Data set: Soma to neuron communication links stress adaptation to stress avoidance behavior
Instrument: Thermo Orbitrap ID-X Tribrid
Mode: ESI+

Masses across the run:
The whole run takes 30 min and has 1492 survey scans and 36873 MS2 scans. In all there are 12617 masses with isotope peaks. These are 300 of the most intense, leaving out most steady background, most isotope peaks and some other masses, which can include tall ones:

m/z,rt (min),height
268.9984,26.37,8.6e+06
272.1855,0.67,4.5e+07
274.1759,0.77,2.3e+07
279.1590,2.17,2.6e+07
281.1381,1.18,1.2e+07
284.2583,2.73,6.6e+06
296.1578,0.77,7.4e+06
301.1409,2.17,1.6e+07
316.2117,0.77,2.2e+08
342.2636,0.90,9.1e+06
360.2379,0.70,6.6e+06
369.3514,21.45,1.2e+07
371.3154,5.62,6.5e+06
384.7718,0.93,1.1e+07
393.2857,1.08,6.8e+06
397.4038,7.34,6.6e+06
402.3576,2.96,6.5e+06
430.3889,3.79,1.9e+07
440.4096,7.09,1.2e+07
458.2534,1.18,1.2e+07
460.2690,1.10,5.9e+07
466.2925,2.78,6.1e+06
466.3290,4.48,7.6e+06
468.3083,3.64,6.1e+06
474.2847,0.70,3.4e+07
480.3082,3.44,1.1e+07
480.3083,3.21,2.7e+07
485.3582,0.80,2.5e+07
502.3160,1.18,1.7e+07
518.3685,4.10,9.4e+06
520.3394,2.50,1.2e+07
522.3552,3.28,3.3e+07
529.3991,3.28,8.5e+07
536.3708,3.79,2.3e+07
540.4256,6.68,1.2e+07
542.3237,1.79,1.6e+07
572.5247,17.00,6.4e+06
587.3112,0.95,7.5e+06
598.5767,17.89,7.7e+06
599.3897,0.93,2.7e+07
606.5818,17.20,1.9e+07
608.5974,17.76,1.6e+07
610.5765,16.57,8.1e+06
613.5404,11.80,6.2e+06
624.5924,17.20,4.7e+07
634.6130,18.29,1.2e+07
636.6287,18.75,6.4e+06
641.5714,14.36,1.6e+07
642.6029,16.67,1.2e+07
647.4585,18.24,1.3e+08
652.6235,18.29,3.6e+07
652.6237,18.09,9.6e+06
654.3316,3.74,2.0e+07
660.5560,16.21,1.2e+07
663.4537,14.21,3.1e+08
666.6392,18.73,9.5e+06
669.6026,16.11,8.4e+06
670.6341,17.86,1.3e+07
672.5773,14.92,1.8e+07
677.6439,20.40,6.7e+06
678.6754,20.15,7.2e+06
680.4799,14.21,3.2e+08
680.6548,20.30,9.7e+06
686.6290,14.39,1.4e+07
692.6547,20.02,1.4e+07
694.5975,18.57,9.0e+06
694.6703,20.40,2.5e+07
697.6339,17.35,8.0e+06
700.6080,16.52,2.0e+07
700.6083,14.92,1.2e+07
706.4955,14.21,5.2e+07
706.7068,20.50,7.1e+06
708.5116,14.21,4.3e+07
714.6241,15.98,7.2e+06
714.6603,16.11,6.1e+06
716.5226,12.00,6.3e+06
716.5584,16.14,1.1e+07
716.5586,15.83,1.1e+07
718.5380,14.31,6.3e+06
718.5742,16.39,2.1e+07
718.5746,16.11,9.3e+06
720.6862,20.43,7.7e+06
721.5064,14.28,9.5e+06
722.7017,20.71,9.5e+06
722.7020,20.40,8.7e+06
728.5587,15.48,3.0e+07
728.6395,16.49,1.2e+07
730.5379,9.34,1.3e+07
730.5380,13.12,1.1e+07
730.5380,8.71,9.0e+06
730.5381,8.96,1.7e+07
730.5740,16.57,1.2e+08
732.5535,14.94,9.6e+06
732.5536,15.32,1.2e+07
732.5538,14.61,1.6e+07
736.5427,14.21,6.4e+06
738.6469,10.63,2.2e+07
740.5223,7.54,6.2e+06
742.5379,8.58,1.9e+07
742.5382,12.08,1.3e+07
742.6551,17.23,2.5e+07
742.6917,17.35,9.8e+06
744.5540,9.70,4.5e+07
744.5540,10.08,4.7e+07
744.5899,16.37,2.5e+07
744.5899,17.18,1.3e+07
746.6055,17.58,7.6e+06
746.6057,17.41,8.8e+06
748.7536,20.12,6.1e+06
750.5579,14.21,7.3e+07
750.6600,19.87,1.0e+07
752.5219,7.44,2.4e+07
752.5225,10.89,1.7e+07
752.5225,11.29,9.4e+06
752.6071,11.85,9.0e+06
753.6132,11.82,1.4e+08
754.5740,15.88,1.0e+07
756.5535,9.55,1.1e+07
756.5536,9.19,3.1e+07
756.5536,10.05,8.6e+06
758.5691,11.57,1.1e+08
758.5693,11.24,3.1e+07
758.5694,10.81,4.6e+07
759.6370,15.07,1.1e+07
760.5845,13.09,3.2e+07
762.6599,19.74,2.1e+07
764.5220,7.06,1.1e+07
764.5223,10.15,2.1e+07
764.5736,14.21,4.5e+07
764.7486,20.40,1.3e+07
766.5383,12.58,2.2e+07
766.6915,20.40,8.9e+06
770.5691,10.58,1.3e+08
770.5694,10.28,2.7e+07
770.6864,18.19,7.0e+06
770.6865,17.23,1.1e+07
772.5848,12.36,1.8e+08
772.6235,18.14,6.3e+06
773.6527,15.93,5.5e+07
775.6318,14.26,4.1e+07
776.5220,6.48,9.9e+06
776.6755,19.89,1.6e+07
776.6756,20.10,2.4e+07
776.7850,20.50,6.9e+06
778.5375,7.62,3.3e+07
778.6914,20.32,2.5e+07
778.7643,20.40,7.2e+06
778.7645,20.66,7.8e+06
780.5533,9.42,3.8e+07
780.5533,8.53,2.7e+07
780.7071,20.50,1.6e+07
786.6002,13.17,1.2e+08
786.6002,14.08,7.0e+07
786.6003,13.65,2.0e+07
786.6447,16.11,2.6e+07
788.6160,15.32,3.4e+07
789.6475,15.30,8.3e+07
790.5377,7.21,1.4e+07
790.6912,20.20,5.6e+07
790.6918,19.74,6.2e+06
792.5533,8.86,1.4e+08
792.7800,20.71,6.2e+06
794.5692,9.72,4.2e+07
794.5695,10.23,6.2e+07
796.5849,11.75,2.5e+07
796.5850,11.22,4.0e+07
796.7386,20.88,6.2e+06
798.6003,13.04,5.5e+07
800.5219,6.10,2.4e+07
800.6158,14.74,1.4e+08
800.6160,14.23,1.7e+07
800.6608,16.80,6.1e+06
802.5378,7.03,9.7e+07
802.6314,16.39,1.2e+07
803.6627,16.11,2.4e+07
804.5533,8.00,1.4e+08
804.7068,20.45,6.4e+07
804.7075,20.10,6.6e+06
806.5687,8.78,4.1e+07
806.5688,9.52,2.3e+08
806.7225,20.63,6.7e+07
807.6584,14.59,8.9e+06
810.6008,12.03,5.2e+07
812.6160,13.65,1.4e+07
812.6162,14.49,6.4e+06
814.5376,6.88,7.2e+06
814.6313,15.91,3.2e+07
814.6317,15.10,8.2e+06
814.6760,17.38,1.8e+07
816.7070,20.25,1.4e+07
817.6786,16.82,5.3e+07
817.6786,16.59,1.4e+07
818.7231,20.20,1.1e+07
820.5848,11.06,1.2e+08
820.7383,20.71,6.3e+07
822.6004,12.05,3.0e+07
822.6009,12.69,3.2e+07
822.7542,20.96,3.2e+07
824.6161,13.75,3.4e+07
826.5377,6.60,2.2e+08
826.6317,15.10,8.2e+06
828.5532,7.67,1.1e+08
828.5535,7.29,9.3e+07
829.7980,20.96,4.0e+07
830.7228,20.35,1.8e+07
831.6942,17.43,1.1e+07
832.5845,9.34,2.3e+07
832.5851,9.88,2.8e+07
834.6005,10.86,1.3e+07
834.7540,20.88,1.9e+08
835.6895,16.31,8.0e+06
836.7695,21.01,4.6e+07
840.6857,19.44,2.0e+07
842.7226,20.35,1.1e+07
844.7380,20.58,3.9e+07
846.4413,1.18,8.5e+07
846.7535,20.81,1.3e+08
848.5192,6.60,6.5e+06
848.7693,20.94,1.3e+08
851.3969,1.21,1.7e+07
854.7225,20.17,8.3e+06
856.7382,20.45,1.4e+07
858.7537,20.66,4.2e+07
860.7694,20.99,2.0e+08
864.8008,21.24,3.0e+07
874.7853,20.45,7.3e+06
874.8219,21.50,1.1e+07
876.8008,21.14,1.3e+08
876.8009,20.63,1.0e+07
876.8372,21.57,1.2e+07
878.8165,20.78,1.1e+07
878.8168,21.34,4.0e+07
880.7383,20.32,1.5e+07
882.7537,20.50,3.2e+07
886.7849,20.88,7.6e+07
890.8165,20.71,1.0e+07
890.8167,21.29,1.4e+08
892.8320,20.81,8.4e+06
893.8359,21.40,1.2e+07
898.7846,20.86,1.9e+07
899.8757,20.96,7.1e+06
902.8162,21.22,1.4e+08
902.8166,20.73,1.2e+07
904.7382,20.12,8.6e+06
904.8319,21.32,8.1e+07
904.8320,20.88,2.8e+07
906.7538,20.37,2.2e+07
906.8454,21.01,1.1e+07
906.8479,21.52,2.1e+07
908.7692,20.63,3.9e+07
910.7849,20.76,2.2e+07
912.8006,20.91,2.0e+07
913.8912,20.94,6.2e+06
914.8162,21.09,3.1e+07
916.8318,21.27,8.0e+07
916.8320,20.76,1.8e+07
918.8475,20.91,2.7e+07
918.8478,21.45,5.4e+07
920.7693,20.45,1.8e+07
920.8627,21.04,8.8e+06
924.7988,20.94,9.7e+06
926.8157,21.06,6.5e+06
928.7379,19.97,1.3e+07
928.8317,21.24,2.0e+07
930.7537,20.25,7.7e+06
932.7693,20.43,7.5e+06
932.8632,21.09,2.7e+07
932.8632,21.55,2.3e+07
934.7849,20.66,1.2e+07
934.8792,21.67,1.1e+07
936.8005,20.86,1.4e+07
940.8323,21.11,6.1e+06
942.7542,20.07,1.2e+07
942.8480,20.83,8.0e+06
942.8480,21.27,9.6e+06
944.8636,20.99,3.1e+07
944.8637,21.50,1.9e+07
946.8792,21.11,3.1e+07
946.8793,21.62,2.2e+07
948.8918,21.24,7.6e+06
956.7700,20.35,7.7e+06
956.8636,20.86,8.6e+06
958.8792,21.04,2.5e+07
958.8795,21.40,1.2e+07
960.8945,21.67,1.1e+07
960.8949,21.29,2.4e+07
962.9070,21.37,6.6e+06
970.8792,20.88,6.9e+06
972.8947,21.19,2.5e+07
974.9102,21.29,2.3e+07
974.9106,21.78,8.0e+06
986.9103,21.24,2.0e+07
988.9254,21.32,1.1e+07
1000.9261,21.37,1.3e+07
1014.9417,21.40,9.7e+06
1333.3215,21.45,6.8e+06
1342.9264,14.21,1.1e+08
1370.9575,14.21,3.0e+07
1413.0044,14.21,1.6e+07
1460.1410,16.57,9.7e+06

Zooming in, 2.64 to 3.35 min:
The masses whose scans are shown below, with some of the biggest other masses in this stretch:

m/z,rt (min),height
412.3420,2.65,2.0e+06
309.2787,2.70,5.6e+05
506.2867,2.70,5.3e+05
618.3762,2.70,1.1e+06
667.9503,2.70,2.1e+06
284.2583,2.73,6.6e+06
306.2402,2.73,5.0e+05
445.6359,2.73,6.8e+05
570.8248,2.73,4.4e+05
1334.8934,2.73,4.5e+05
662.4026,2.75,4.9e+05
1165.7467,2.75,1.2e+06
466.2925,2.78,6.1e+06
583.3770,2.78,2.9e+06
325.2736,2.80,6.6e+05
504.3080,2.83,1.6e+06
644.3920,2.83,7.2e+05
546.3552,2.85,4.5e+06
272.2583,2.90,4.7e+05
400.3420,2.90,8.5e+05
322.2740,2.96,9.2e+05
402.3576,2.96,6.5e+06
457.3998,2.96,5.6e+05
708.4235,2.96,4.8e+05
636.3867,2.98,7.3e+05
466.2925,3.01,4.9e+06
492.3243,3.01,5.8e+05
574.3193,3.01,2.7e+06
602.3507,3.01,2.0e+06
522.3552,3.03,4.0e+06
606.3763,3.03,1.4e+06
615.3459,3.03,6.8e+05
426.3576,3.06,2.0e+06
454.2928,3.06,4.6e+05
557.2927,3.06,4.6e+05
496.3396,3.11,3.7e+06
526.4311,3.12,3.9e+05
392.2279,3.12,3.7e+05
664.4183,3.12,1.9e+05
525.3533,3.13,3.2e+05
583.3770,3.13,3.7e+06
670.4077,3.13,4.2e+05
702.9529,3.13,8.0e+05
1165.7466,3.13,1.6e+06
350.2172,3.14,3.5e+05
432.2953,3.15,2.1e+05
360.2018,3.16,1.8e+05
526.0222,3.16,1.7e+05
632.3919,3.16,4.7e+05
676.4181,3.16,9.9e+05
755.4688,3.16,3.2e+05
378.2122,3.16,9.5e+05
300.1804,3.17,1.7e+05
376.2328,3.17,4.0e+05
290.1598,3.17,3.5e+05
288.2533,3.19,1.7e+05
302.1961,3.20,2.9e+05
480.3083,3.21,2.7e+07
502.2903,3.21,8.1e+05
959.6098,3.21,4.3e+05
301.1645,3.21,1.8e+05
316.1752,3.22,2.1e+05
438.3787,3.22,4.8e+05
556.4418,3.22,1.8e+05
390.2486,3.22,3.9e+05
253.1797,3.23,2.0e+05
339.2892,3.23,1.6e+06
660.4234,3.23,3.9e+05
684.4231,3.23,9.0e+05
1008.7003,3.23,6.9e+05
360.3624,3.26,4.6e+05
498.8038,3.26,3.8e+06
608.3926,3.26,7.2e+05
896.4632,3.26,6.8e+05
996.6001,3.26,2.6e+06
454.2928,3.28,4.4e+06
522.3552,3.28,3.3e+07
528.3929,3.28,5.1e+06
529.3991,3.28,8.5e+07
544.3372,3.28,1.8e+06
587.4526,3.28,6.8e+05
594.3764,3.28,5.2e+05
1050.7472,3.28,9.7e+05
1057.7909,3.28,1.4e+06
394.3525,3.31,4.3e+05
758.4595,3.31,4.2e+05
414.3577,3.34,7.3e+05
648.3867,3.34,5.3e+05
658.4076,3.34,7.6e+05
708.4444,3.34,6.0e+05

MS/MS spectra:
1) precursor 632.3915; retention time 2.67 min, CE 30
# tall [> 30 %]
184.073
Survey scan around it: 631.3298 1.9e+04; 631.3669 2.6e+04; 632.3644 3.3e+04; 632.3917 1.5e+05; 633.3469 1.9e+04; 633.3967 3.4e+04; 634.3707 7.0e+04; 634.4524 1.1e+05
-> Probably PS 26:1, C32H60NO10P, as [M+H-H2O]+.

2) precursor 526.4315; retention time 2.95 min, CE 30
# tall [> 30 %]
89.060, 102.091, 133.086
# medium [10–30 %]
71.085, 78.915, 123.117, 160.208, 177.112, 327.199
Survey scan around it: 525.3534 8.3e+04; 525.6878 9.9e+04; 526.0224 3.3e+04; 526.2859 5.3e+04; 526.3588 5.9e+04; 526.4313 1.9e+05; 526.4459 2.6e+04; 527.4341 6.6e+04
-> Fragment formulas: 123.117 C9H15+, 71.085 C5H11+. The ion is C27H60NO8+.

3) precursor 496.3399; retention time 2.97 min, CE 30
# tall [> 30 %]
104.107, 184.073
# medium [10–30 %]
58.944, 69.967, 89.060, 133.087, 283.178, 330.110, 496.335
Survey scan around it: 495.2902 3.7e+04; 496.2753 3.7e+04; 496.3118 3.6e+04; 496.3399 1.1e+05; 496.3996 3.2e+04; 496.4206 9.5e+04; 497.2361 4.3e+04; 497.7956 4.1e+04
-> Fragment formulas: 184.073 C5H15NO4P+, 104.107 C5H14NO+. The ion is C24H51NO7P+. Class: Glycerophospholipids.

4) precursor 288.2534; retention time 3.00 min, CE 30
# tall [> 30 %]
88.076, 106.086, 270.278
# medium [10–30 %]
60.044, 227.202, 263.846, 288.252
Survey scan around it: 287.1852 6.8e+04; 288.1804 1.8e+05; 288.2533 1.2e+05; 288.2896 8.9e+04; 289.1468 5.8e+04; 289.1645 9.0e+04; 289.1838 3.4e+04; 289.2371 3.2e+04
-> Fragment formulas: 106.086 C4H12NO2+, 88.076 C4H10NO+, 60.044 C2H6NO+. Lauryl diethanolamide, CCCCCCCCCCCC(=O)N(CCO)CCO or a close isomer (C16H33NO3, [M+H]+). Class: Fatty Acyls.
Structure candidates for C16H33NO3 [M+H]+, most likely first: 0.15 Lauryl diethanolamide, CCCCCCCCCCCC(=O)N(CCO)CCO; 0.85 something else

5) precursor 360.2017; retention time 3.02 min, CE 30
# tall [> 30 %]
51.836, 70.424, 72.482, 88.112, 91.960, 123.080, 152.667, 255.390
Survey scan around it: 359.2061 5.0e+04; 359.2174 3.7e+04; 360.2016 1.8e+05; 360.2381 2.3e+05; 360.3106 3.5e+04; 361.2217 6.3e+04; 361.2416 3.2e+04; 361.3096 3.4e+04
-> Best ion formula, uncertain: C17H30NO7+. A better scan would help confirm this. Some main peaks are unassigned, so the spectrum may be mixed. The spectrum may be mixed.

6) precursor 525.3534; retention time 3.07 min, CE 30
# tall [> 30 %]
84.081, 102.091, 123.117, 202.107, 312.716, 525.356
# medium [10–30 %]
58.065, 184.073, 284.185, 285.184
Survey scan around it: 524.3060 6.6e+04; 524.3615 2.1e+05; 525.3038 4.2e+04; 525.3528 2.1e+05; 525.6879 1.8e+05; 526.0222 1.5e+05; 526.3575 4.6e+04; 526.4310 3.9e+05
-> Small ions: 123.117 C9H15+, 102.091 C5H12NO+, 84.081 C5H10N+, 58.065 C3H8N+. Often a marker: 84.081 (lysine or pipecolate immonium); isomers are possible. The spectrum may be mixed.

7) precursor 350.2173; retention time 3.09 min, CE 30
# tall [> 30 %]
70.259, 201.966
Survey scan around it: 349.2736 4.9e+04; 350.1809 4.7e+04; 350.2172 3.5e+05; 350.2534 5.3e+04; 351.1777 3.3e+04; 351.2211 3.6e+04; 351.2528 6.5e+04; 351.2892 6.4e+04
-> Best ion formula, uncertain: C16H32NO7+. A better scan would help confirm this. Some main peaks are unassigned, so the spectrum may be mixed.

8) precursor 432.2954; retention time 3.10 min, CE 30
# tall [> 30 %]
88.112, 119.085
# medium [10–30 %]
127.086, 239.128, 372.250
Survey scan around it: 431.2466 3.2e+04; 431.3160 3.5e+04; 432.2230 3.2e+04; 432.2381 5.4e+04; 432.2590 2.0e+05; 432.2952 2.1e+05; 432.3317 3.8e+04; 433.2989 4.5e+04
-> Best ion formula, uncertain: C22H42NO7+. A better scan would help confirm this. The spectrum may be mixed.

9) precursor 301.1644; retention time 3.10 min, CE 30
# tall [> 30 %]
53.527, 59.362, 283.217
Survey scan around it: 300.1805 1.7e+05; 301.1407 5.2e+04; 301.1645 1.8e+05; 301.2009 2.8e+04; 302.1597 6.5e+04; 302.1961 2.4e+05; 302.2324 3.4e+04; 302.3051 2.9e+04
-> Best ion formula, uncertain: C15H25O6+. This ion alone may not settle the call. Some main peaks are unassigned, so the spectrum may be mixed.

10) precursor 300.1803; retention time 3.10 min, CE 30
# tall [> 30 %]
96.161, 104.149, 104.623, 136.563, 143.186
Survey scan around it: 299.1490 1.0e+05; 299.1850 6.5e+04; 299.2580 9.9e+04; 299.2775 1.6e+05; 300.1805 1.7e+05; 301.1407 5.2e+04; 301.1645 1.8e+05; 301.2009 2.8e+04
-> Best ion formula, uncertain: C15H26NO5+. A better scan would help confirm this. Some main peaks are unassigned, so the spectrum may be mixed.

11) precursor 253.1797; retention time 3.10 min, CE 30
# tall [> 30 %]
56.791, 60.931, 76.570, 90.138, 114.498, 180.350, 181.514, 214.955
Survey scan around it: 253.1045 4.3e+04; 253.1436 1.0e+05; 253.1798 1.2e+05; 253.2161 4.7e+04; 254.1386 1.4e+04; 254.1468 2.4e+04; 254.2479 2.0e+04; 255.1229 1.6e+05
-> The ion is C15H25O3+. A better scan would help confirm this. Some main peaks are unassigned, so the spectrum may be mixed. The spectrum may be mixed.

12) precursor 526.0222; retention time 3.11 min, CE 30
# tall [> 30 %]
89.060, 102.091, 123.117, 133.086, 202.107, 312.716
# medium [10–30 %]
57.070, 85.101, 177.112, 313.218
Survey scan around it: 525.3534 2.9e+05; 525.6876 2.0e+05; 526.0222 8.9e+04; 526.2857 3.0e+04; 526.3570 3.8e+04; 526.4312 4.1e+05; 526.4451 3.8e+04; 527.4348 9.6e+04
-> Small ions: 133.086 C6H13O3+, 123.117 C9H15+, 102.091 C5H12NO+, 89.060 C4H9O2+, 85.101 C6H13+. Often a marker: 133.086 (polyethylene glycol unit), 89.060 (polyethylene glycol unit); isomers are possible. The spectrum may be mixed.

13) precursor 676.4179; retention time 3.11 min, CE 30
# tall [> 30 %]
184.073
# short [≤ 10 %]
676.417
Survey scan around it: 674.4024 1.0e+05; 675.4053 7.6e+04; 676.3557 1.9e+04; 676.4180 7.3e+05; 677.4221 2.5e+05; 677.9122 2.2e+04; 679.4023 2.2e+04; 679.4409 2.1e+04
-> Probably PC 26:3;O2, C34H62NO10P, as [M+H]+.

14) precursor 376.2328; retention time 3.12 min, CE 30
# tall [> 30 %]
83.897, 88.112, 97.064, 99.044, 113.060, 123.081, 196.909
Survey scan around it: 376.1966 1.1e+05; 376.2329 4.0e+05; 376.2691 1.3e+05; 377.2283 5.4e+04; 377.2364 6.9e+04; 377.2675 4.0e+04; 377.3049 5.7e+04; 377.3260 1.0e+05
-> Assigned ions: 123.081 C8H11O+, 113.060 C6H9O2+, 99.044 C5H7O2+, 97.064 C6H9O+, 88.112 C5H14N+. Best ion formula, uncertain: C18H34NO7+.

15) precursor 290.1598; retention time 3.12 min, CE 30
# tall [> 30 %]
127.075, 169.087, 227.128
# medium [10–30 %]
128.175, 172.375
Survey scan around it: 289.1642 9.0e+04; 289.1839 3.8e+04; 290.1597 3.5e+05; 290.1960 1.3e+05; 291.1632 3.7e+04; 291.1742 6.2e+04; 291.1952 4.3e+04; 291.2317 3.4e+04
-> Assigned product ions: 227.128 C12H19O4+, 127.075 C7H11O2+. C13H24NO6+; most likely C13H20O6 as [M+NH4]+. No structure assigned.

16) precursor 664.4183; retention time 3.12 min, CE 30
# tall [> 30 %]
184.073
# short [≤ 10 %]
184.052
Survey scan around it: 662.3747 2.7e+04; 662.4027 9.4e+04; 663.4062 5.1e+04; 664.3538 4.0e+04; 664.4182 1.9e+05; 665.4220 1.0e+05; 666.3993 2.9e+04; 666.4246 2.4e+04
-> Best ion formula, uncertain: C33H63NO10P+. This ion alone may not settle the call.

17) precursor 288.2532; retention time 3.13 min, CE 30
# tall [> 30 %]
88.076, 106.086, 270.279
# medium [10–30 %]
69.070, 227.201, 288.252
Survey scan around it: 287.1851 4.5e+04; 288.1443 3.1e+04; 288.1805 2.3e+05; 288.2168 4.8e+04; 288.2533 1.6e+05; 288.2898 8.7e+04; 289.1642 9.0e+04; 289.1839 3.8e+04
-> Assigned product ions: 227.201 C14H27O2+, 106.086 C4H12NO2+, 88.076 C4H10NO+. [M+H]+ of C16H33NO3; probably Lauryl diethanolamide, CCCCCCCCCCCC(=O)N(CCO)CCO or a near isomer. The spectrum may be mixed.
Structure candidates for C16H33NO3 [M+H]+, most likely first: 0.49 Lauryl diethanolamide, CCCCCCCCCCCC(=O)N(CCO)CCO; 0.51 something else

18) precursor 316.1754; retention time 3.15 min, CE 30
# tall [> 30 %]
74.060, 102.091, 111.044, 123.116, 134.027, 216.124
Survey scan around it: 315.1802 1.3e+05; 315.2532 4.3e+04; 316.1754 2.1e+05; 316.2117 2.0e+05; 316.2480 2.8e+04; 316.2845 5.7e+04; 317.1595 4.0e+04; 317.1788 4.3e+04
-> Fragments: 123.116 C9H15+, 111.044 C6H7O2+, 102.091 C5H12NO+, 74.060 C3H8NO+. Best ion formula, uncertain: C15H26NO6+. The spectrum may be mixed.

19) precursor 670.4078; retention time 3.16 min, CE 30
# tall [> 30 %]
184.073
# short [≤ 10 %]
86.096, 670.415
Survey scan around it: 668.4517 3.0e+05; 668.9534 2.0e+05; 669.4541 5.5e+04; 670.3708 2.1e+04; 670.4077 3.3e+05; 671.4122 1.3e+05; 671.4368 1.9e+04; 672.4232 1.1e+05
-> Peaks explained: 184.073 C5H15NO4P+, 86.096 C5H12N+. Best ion formula, uncertain: C35H61NO9P+.

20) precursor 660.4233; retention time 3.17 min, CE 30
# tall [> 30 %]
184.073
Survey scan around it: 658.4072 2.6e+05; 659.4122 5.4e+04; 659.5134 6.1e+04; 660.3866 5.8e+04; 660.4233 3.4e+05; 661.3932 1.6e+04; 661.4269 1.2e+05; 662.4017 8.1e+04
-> A weak lead: PS 28:1, C34H64NO10P, [M+H-H2O]+. A better scan would help confirm this.

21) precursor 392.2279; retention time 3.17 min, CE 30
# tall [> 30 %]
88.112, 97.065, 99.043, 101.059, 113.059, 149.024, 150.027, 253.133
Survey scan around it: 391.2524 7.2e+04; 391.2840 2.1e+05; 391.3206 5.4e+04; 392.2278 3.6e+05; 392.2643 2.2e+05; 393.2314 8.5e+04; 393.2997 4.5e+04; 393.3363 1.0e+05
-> Best ion formula, uncertain: C18H34NO8+. A better scan would help confirm this.

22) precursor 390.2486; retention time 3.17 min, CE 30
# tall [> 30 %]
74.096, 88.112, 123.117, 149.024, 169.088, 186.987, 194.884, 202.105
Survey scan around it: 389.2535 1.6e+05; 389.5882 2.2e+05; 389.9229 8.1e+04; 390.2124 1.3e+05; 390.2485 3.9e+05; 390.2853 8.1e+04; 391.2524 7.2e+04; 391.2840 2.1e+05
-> Best ion formula, uncertain: C19H36NO7+. A better scan would help confirm this. The spectrum may be mixed.

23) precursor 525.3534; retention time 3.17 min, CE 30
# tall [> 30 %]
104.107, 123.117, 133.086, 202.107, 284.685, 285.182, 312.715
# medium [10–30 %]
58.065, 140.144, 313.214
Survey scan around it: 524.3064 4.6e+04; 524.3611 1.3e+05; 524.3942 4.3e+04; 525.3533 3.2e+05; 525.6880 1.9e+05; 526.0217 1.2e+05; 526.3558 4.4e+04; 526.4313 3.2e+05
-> Small ions: 123.117 C9H15+, 104.107 C5H14NO+, 58.065 C3H8N+. Often a marker: 104.107 (choline); isomers are possible. The spectrum may be mixed.

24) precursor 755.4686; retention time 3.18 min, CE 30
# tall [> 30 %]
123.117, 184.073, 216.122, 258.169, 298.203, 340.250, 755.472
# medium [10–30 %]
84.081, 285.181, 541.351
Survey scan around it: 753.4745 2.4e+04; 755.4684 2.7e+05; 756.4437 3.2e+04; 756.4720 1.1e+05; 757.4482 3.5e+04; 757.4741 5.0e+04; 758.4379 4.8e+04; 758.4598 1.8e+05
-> Small ions: 123.117 C9H15+, 84.081 C5H10N+. Often a marker: 84.081 (lysine or pipecolate immonium); isomers are possible.

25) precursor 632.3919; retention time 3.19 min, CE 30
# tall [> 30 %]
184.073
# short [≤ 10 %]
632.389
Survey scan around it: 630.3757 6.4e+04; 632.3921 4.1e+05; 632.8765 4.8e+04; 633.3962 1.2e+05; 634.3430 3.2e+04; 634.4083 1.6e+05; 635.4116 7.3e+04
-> The ion is C32H59NO9P+. Class: Glycerophospholipids.

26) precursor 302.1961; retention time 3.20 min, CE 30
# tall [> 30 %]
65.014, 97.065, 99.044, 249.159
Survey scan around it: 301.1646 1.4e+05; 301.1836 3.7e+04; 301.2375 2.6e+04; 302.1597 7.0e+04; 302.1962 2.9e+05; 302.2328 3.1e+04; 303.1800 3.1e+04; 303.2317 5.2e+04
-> Assigned ions: 99.044 C5H7O2+, 97.065 C6H9O+. Best ion formula, uncertain: C15H28NO5+.

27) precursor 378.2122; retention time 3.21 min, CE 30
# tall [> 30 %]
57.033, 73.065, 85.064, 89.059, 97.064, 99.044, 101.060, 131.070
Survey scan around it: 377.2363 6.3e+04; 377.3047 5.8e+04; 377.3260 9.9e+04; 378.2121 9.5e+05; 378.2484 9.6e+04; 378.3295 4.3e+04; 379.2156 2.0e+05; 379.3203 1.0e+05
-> C17H32NO8+; most likely C17H28O8 as [M+NH4]+. No structure assigned. A better scan would help confirm this.

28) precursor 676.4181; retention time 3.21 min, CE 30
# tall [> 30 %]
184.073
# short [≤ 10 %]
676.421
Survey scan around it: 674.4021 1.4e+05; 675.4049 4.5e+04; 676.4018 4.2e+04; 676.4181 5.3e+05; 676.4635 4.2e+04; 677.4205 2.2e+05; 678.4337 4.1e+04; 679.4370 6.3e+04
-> Probably PC 26:3;O2, C34H62NO10P, as [M+H]+.

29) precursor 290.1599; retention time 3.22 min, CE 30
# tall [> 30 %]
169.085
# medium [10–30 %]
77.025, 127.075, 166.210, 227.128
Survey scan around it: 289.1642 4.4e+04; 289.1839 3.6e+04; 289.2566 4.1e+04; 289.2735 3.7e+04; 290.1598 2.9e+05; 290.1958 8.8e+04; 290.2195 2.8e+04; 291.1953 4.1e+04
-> Assigned ions: 169.085 C9H13O3+, 127.075 C7H11O2+. Best ion formula, uncertain: C13H24NO6+.
Structure candidates for C13H23NO6 [M+H]+, most likely first: 0.37 diethyl 2-[(2S)-4-methyl-1-nitropentan-2-yl]propanedioate, CCOC(=O)C(C(=O)OCC)C(CC(C)C)C[N+](=O)[O-]; 0.63 something else

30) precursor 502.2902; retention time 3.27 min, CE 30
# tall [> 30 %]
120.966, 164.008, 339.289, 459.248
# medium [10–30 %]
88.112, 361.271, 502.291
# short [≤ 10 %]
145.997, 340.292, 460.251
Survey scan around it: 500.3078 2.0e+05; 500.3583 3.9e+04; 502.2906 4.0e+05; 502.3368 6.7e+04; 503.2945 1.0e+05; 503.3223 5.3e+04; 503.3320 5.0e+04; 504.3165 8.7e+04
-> Mass differences fit C2H8NO4P to 361.271. Fragments: 459.248 C21H41NaO7P+, 361.271 C21H38NaO3+, 339.289 C21H39O3+, 164.008 C2H8NNaO4P+, 145.997 C2H6NNaO3P+, 88.112 C5H14N+. C23H46NNaO7P+; most likely C23H46NO7P as [M+Na]+. No structure assigned. Class: Glycerophospholipids.

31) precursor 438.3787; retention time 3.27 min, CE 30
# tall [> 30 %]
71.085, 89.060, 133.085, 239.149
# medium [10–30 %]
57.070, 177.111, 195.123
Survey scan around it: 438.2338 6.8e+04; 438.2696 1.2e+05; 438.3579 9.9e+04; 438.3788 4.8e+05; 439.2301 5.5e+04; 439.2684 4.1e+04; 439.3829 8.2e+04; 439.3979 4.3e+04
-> Peaks explained: 239.149 C10H23O6+, 195.123 C8H19O5+, 71.085 C5H11+, 57.070 C4H9+. C23H52NO6+; most likely C23H48O6 as [M+NH4]+. No structure assigned. Class: Organooxygen compounds.

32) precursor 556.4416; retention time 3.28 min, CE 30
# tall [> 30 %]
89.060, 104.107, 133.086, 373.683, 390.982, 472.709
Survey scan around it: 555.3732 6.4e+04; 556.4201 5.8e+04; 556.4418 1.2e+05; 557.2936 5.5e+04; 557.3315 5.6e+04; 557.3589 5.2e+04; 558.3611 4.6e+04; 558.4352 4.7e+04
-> Assigned product ions: 133.086 C6H13O3+, 89.060 C4H9O2+. The ion is C28H62NO9+.

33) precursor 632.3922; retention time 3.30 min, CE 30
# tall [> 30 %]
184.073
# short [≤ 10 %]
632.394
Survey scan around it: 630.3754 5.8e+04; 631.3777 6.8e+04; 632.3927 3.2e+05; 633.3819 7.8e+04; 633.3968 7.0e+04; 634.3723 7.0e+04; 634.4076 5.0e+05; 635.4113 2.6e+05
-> The ion is C32H59NO9P+. Class: Glycerophospholipids.

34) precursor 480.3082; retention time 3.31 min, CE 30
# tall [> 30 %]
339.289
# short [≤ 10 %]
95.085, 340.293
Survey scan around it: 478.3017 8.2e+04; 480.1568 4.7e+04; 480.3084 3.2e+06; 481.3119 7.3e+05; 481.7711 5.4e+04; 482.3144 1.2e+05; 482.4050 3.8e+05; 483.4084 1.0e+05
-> Appears at about the same time as scan 30, and together they fit one molecule, C23H46NO7P, as [M+Na]+ there and [M+H]+ here. Assigned ions: 339.289 C21H39O3+, 95.085 C7H11+. LPE 18:1, C23H46NO7P, [M+H]+; lysophosphatidylethanolamine by its class-specific fragments.

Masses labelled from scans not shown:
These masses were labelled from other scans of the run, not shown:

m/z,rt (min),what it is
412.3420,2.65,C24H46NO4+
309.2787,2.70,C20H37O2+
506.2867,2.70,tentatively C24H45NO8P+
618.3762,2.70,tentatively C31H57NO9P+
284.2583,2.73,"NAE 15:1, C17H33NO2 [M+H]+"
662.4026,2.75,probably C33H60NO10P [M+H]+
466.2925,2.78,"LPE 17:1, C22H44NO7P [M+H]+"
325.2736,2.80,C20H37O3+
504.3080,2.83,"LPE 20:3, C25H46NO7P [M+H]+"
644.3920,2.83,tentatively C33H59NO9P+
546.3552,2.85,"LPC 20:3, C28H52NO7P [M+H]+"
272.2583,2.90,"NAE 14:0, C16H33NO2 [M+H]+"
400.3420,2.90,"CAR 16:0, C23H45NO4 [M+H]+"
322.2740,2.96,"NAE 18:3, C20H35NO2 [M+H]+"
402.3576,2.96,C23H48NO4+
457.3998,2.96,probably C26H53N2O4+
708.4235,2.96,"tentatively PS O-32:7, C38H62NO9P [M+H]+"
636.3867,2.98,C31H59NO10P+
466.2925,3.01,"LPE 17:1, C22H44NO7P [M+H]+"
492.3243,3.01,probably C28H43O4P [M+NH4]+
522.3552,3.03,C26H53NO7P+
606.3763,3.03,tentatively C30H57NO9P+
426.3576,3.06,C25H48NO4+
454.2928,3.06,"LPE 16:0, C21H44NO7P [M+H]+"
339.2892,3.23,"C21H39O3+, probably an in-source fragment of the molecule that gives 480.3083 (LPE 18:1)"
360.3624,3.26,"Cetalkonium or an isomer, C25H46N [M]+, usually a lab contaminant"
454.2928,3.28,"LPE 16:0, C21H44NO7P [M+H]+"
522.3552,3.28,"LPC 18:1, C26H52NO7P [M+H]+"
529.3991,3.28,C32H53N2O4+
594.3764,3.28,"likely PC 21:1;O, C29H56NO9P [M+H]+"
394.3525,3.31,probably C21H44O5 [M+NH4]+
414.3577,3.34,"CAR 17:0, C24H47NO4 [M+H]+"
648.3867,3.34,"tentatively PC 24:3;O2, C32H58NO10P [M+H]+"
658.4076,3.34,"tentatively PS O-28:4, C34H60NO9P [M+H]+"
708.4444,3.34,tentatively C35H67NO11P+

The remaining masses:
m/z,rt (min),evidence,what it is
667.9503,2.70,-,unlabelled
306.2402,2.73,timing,probably [M+Na]+ of the molecule that gives 284.2583 (NAE 15:1)
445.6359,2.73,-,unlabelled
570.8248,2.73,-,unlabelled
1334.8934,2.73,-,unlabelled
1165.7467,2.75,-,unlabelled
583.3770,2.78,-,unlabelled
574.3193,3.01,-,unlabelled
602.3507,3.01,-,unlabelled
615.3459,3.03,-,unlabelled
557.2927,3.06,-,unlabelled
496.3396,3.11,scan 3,C24H51NO7P+
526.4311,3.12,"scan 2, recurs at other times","C27H60NO8+ (perhaps background, or a peak's tail)"
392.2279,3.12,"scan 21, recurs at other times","tentatively C18H34NO8+ (perhaps background, or a peak's tail)"
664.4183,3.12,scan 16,tentatively C33H63NO10P+
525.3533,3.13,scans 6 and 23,unlabelled
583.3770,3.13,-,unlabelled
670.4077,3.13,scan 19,tentatively C35H61NO9P+
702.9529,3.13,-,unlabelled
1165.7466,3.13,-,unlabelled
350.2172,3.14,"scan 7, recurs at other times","tentatively C16H32NO7+ (the spectrum may be mixed) (perhaps background, or a peak's tail)"
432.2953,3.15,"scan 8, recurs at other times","tentatively C22H42NO7+ (the spectrum may be mixed) (perhaps background, or a peak's tail)"
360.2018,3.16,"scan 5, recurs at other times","tentatively C17H30NO7+ (the spectrum may be mixed) (perhaps background, or a peak's tail)"
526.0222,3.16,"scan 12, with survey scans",probably an isotope peak of 525.3533
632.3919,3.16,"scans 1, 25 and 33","likely PS 26:1, C32H60NO10P [M+H-H2O]+"
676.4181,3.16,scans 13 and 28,"likely PC 26:3;O2, C34H62NO10P [M+H]+"
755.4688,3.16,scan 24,unlabelled
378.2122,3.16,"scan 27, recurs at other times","probably C17H28O8 [M+NH4]+ (perhaps background, or a peak's tail)"
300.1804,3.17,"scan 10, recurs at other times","tentatively C15H26NO5+ (the spectrum may be mixed) (perhaps background, or a peak's tail)"
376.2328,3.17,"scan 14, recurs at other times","tentatively C18H34NO7+ (perhaps background, or a peak's tail)"
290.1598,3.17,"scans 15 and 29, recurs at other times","probably C13H20O6 [M+NH4]+ (perhaps background, or a peak's tail)"
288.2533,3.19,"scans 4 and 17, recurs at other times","Lauryl diethanolamide or an isomer, C16H33NO3 [M+H]+, usually a lab contaminant (perhaps background, or a peak's tail)"
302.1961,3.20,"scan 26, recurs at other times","tentatively C15H28NO5+ (perhaps background, or a peak's tail)"
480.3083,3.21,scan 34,"LPE 18:1, C23H46NO7P [M+H]+"
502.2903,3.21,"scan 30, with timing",probably [M+Na]+ of the molecule that gives 480.3083 (LPE 18:1)
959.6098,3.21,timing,probably [2M+H]+ of the molecule that gives 480.3083 (LPE 18:1)
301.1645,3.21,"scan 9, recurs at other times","tentatively C15H25O6+ (the spectrum may be mixed) (perhaps background, or a peak's tail)"
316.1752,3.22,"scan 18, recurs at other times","tentatively C15H26NO6+ (the spectrum may be mixed) (perhaps background, or a peak's tail)"
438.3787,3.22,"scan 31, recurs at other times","probably C23H48O6 [M+NH4]+ (perhaps background, or a peak's tail)"
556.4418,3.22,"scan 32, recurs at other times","C28H62NO9+ (perhaps background, or a peak's tail)"
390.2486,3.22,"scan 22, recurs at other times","tentatively C19H36NO7+ (the spectrum may be mixed) (perhaps background, or a peak's tail)"
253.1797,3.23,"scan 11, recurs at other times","probably C15H25O3+ (the spectrum may be mixed) (perhaps background, or a peak's tail)"
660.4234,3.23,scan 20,"tentatively PS 28:1, C34H64NO10P [M+H-H2O]+"
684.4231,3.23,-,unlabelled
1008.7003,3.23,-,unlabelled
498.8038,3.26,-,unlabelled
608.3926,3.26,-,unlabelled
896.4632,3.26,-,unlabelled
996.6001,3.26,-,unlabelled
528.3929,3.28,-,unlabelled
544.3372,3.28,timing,probably [M+Na]+ of the molecule that gives 522.3552 (LPC 18:1)
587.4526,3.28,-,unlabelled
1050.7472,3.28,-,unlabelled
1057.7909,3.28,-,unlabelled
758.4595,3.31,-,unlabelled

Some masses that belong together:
- At 2.73 min, 2 masses probably come from one molecule, NAE 15:1 (C17H33NO2): 284.2583 [M+H]+ and 306.2402 [M+Na]+.
- At 3.21 min, 4 masses probably come from one molecule, LPE 18:1 (C23H46NO7P): 480.3083 [M+H]+, 502.2903 [M+Na]+, 959.6098 [2M+H]+ and 339.2892 fragment.
- At 3.28 min, 2 masses probably come from one molecule, LPC 18:1 (C26H52NO7P): 522.3552 [M+H]+ and 544.3372 [M+Na]+.